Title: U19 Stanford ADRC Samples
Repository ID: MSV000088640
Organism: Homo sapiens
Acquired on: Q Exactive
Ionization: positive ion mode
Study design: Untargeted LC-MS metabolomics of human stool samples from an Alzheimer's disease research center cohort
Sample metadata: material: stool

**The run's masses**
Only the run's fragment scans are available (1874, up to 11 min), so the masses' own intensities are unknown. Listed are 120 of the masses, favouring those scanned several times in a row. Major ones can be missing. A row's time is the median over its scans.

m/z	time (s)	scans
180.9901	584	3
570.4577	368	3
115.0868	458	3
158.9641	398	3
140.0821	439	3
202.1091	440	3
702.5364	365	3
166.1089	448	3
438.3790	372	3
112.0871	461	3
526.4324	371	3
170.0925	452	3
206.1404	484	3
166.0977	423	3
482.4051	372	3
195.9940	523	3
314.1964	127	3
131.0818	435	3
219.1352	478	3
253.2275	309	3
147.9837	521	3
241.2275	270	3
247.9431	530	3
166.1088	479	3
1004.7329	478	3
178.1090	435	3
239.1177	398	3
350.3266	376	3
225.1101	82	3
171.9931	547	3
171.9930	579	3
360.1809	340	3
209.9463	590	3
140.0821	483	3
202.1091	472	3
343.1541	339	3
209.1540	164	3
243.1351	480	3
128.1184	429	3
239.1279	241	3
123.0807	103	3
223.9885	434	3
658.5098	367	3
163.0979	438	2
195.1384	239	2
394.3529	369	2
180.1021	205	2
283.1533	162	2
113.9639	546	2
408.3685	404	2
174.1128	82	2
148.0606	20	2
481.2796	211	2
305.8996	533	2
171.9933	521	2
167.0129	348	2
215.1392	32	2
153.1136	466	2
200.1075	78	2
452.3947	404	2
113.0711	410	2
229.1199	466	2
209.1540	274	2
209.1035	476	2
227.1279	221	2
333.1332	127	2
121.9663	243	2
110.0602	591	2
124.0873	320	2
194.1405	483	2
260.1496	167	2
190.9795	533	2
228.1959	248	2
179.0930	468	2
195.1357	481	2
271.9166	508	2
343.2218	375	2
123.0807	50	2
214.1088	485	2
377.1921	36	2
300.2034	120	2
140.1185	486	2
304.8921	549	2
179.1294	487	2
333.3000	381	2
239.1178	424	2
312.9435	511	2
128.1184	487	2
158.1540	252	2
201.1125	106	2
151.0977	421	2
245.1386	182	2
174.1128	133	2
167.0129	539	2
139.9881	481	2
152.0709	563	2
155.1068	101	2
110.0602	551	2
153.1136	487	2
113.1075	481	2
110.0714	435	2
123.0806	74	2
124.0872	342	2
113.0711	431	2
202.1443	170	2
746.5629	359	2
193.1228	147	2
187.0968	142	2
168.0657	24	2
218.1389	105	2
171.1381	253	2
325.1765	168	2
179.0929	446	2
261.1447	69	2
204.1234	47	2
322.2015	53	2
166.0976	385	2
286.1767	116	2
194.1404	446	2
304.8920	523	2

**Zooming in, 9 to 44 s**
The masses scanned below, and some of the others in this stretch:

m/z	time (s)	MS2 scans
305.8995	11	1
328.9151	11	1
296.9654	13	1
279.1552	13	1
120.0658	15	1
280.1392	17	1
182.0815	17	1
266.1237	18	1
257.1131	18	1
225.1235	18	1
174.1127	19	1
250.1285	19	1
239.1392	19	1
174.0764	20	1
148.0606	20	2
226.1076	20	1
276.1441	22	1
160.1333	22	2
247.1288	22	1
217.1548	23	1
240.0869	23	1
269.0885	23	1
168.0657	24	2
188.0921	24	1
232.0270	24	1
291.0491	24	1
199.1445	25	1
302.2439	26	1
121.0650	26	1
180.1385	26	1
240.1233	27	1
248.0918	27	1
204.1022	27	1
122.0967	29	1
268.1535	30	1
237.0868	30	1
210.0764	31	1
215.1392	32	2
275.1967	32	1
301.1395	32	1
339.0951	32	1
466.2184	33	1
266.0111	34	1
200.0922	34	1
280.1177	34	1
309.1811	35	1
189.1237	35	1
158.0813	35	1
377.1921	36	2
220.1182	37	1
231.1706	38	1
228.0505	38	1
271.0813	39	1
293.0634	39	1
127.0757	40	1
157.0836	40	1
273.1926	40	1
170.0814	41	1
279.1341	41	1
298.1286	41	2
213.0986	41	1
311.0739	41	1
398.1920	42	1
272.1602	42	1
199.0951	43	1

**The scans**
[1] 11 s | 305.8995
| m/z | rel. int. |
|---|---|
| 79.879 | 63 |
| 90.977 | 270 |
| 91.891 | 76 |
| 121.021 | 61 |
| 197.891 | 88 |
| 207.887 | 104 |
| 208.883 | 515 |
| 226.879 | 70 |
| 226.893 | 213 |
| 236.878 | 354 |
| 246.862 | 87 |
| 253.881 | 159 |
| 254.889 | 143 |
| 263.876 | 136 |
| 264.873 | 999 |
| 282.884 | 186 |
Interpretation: Likely inorganic or metal-containing ion.

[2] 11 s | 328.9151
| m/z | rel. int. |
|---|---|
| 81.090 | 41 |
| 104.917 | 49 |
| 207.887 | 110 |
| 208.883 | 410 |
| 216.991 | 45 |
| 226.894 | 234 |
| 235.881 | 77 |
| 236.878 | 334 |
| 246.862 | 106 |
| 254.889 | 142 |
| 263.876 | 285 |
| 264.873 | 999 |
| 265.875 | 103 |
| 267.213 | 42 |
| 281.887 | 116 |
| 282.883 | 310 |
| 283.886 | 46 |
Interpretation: Likely inorganic or metal-containing ion.

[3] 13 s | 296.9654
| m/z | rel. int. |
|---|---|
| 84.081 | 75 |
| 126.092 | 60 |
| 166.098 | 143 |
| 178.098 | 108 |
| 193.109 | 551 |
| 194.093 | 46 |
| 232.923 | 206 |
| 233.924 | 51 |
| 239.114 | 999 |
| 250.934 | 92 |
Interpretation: Likely inorganic or metal-containing ion. A better scan would help confirm this.

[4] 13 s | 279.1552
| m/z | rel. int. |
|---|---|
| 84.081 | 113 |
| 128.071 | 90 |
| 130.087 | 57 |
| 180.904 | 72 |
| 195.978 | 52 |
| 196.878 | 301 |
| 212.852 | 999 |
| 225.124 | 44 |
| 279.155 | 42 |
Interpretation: The ion is C11H23N2O6+. A better scan would help confirm this. Some main peaks are unassigned, so the spectrum may be mixed.

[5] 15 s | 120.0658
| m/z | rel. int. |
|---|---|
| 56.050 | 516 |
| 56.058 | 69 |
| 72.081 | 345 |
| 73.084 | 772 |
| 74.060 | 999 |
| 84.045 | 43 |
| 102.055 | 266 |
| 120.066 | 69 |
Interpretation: Tentatively threonine, CC(O)C(N)C(=O)O (C4H9NO3, [M+H]+). Class: Carboxylic acids and derivatives.
Ranked candidates for C4H9NO3 [M+H]+: threonine, CC(O)C(N)C(=O)O, p=0.65 | other, p=0.35

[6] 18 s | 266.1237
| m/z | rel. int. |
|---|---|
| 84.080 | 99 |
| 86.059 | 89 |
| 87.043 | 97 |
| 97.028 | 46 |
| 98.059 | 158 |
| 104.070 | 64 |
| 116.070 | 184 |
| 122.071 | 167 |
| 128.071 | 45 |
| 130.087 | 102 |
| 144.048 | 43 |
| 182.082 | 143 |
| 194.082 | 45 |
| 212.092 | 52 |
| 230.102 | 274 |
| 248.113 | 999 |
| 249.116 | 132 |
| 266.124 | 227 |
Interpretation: [M+H]+ of C10H19NO7; a weak lead is 1-[(3-carboxypropyl)amino]-1-deoxy-fructofuranose, O=C(O)CCCNCC1(O)OC(CO)C(O)C1O or something close to it. Class: Carboxylic acids and derivatives.
Ranked candidates for C10H19NO7 [M+H]+: 1-[(3-carboxypropyl)amino]-1-deoxy-fructofuranose, O=C(O)CCCNCC1(O)OC(CO)C(O)C1O, p=0.37 | O=C(O)CCCNCC1(O)OCC(O)C(O)C1O, p=0.03 | other, p=0.60

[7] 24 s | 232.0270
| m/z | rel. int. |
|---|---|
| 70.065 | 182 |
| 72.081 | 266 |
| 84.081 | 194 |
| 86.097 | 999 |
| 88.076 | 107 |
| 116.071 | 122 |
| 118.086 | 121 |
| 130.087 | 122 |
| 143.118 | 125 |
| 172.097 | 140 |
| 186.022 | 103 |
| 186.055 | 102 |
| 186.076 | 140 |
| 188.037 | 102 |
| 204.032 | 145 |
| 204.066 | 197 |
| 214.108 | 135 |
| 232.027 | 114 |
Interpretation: Losses from the precursor: CO to 204.032, CO2 to 188.037, CH2O2 to 186.022. Low-mass fragments fit 70.065 C4H8N+. Commonly read as 70.065 (proline immonium), though other structures fit.

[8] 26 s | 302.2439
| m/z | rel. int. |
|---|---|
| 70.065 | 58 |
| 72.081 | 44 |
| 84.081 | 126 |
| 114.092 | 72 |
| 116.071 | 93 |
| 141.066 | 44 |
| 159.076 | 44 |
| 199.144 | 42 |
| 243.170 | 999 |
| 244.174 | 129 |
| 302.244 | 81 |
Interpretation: Candidate ion formulas, none certain: C15H32N3O3+, score 0.43. Losses from the precursor: C3H9N to 243.170. Low-mass fragments fit 116.071 C5H10NO2+, 114.092 C6H12NO+, 84.081 C5H10N+, 70.065 C4H8N+.

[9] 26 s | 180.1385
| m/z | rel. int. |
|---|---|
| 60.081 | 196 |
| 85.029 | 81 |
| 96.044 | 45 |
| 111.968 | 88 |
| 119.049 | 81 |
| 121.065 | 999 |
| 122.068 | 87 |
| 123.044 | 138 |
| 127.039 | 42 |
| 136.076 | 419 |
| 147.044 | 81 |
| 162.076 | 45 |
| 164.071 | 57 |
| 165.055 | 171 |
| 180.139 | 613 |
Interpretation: [M]+ of C11H18NO, probably Candicine, C[N+](C)(C)CCc1ccc(O)cc1. Class: Benzene and substituted derivatives.
Ranked candidates for C11H18NO [M]+: Candicine, C[N+](C)(C)CCc1ccc(O)cc1, p=0.78 | other, p=0.22

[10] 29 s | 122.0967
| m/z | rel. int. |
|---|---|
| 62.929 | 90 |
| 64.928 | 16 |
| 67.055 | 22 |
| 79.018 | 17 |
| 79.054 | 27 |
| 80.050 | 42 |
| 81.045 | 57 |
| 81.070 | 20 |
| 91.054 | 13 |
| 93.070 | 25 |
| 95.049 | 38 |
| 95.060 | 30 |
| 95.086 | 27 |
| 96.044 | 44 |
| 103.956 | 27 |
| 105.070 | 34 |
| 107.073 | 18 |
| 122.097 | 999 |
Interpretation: C8H12N+; most likely C8H11N as [M+H]+. No structure assigned.

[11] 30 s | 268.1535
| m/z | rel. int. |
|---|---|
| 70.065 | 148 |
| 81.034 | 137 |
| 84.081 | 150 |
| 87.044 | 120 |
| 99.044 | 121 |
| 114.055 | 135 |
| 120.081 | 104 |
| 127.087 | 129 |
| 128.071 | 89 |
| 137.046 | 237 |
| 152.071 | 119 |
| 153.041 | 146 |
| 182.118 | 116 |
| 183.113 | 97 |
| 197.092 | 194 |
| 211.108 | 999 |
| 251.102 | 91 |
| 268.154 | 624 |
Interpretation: Tentative composition C14H22NO4+. Another ion of the same compound would help confirm this.

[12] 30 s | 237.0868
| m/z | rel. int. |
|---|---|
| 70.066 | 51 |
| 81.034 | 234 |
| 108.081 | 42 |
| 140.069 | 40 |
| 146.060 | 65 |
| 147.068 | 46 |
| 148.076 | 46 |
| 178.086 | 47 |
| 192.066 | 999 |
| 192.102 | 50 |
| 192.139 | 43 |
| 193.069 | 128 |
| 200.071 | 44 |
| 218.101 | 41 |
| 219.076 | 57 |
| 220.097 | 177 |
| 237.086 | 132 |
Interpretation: C11H13N2O4+; most likely C11H12N2O4 as [M+H]+. No structure assigned.

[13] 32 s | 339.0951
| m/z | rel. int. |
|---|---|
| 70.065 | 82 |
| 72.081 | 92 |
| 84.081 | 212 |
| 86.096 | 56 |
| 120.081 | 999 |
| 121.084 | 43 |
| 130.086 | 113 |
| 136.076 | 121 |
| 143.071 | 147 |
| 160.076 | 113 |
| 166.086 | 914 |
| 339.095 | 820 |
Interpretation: Candidate ion formulas, none certain: C11H20N2O8P+, score 0.10. Low-mass fragments fit 143.071 C7H11O3+, 136.076 C8H10NO+, 130.086 C6H12NO2+, 120.081 C8H10N+, 84.081 C5H10N+. Commonly read as 120.081 (phenylalanine immonium), 84.081 (lysine or pipecolate immonium), though other structures fit.

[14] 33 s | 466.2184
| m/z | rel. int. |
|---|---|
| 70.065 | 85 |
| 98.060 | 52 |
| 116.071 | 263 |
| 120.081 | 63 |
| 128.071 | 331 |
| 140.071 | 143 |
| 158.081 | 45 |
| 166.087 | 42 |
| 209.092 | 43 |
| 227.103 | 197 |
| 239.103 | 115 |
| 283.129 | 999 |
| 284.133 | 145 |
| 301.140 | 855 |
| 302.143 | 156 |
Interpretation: Candidate ion formulas, none certain: C22H32N3O8+, score 0.39. Low-mass fragments fit 140.071 C7H10NO2+, 128.071 C6H10NO2+, 120.081 C8H10N+, 116.071 C5H10NO2+, 70.065 C4H8N+.

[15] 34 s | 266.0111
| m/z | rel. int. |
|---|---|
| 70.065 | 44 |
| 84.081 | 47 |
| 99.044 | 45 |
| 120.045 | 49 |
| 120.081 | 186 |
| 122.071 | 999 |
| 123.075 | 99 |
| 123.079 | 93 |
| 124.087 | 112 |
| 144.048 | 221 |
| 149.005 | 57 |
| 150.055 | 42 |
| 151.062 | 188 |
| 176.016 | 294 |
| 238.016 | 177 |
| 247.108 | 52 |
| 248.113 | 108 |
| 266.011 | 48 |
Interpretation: Losses from the precursor: CO to 238.016.

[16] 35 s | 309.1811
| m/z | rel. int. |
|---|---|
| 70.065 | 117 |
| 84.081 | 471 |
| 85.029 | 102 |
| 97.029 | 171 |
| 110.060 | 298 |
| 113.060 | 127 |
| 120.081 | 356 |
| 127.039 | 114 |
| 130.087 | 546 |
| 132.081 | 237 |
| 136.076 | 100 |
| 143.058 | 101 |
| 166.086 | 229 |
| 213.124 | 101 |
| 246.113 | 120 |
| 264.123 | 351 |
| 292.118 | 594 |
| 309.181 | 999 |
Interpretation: Tentative composition C16H25N2O4+. A better scan would help confirm this.

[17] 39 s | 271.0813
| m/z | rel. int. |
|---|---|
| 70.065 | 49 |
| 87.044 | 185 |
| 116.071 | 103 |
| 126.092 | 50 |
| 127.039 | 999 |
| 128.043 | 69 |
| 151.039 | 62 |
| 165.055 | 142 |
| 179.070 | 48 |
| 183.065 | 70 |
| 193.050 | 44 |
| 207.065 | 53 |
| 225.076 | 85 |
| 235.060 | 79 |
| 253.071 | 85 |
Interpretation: The ion is C12H15O7+.

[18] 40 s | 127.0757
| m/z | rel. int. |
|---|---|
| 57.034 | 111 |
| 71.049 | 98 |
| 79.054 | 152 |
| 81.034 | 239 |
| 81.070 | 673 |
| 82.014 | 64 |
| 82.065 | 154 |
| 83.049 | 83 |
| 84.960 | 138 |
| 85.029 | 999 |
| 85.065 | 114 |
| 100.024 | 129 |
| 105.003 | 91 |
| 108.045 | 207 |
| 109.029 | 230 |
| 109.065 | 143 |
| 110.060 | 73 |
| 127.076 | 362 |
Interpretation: The ion is C7H11O2+.

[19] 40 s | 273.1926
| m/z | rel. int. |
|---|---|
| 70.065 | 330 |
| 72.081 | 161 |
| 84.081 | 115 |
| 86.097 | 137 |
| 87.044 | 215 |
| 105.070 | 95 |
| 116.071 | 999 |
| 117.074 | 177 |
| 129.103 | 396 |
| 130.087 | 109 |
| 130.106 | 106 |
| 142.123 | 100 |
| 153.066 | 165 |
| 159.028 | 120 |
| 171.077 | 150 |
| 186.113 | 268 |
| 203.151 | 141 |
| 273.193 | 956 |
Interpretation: C12H25N4O3+; most likely C12H24N4O3 as [M+H]+. No structure assigned. Class: Carboxylic acids and derivatives.

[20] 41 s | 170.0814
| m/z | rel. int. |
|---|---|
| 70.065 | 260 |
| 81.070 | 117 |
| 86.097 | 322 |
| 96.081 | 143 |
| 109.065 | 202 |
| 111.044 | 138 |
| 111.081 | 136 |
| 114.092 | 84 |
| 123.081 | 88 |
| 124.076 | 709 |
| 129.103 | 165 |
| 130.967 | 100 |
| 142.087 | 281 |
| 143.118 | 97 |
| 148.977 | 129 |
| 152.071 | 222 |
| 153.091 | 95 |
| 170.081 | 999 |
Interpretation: The ion is C8H12NO3+. May be an in-source fragment.

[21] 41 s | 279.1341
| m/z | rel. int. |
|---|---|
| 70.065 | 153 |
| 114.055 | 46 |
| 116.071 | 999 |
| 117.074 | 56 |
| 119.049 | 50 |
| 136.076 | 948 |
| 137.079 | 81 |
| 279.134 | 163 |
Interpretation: Level 2: tyrosyl-proline | C14H18N2O4 | [M+H]+ | NC(Cc1ccc(O)cc1)C(=O)N1CCCC1C(=O)O. Compound class: Carboxylic acids and derivatives.

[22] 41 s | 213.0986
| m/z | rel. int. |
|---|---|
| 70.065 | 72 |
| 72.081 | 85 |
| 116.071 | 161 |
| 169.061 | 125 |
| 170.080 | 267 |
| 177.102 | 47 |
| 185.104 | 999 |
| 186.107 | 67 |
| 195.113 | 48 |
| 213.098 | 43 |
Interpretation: Tentatively CN(C=O)c1c(N)n(C)c(=O)n(C)c1=O (C8H12N4O3, [M+H]+).
Ranked candidates for C8H12N4O3 [M+H]+: CN(C=O)c1c(N)n(C)c(=O)n(C)c1=O, p=0.61 | other, p=0.39

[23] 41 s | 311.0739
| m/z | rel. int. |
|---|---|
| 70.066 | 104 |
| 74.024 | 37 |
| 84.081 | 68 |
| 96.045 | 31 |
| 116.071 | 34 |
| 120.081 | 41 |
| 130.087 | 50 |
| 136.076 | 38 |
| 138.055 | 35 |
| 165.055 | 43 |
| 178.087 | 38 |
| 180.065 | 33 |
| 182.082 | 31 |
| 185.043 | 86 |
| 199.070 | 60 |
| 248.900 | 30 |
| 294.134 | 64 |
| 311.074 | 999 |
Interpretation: Low-mass fragments fit 136.076 C8H10NO+, 130.087 C6H12NO2+, 120.081 C8H10N+, 84.081 C5H10N+, 70.066 C4H8N+. Commonly read as 136.076 (tyrosine immonium), 120.081 (phenylalanine immonium), 84.081 (lysine or pipecolate immonium), though other structures fit.

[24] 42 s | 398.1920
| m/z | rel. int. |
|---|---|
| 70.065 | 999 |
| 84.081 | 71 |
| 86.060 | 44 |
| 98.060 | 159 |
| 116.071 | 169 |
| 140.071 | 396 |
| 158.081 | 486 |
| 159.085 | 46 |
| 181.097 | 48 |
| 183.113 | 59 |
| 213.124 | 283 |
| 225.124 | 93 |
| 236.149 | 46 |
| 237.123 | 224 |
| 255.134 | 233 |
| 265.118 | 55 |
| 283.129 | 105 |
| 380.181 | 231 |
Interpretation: C18H28N3O7+; most likely C18H27N3O7 as [M+H]+. No structure assigned.

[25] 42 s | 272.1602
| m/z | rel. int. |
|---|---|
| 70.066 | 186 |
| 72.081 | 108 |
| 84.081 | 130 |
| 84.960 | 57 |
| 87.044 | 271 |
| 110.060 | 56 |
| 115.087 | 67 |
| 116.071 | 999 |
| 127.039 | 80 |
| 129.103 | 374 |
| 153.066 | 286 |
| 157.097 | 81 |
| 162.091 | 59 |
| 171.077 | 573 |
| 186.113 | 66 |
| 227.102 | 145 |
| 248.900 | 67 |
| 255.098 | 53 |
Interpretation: C12H22N3O4+; most likely C12H21N3O4 as [M+H]+. No structure assigned. Class: Carboxylic acids and derivatives.
Ranked candidates for C12H21N3O4 [M+H]+: Gly-Val-Pro, CC(C)C(NC(=O)CN)C(=O)N1CCCC1C(=O)O, p=0.13 | CCC(C)C(NC(N)=O)C(=O)N1CCCC1C(=O)O (in silico), p=0.04 | other, p=0.83

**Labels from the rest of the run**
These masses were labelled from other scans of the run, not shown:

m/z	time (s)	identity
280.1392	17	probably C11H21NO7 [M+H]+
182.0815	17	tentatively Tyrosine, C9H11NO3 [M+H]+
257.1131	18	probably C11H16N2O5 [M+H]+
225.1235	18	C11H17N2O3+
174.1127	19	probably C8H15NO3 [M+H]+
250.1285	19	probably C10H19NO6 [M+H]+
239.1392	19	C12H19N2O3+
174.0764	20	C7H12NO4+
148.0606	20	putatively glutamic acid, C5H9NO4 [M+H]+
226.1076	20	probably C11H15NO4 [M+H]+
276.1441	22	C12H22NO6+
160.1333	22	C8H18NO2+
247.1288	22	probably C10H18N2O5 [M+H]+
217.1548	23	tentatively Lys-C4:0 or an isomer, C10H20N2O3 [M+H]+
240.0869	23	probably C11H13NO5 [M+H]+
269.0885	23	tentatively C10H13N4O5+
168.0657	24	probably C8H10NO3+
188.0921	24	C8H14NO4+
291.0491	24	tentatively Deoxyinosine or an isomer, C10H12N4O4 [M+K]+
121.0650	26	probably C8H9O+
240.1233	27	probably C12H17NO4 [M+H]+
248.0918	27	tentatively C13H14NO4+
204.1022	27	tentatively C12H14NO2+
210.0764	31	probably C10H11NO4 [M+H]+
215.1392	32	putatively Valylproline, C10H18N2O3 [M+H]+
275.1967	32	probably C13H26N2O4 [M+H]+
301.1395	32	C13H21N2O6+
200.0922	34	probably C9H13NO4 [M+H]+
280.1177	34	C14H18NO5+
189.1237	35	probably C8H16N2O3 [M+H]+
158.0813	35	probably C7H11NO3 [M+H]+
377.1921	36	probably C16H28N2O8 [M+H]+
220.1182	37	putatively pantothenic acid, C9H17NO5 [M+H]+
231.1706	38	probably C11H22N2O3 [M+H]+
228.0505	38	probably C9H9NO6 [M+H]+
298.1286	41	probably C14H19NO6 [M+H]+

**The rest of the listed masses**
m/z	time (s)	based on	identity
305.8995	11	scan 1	probably an inorganic or metal-containing ion
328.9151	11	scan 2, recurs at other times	probably an inorganic or metal-containing ion (perhaps background, or a peak's tail)
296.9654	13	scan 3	probably an inorganic or metal-containing ion
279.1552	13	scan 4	probably C11H23N2O6+ (the spectrum may be mixed)
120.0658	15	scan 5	tentatively threonine, C4H9NO3 [M+H]+
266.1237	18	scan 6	tentatively 1-[(3-carboxypropyl)amino]-1-deoxy-fructofuranose or an isomer, C10H19NO7 [M+H]+
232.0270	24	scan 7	not assigned
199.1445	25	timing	probably [M+H-H2O]+ of the molecule that gives 217.1548 (tentatively Lys-C4:0 or an isomer)
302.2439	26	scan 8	not assigned
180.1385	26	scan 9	likely Candicine, C11H18NO [M]+
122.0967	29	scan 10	probably C8H11N [M+H]+
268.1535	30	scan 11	tentatively C14H22NO4+
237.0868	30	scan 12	probably C11H12N2O4 [M+H]+
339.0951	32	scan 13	not assigned
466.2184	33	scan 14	not assigned
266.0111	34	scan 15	not assigned
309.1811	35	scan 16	tentatively C16H25N2O4+
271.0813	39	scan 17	C12H15O7+
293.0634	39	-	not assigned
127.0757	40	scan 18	C7H11O2+
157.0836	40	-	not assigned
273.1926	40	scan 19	probably C12H24N4O3 [M+H]+
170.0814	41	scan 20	C8H12NO3+
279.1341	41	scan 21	putatively tyrosyl-proline, C14H18N2O4 [M+H]+
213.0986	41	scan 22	tentatively CN(C=O)c1c(N)n(C)c(=O)n(C)c1=O, C8H12N4O3 [M+H]+
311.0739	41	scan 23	not assigned
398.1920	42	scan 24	probably C18H27N3O7 [M+H]+
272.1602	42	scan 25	probably C12H21N3O4 [M+H]+
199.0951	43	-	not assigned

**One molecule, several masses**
- At 23 s, 2 masses probably come from one molecule, tentatively Lys-C4:0 or an isomer (C10H20N2O3): 217.1548 [M+H]+ and 199.1445 [M+H-H2O]+.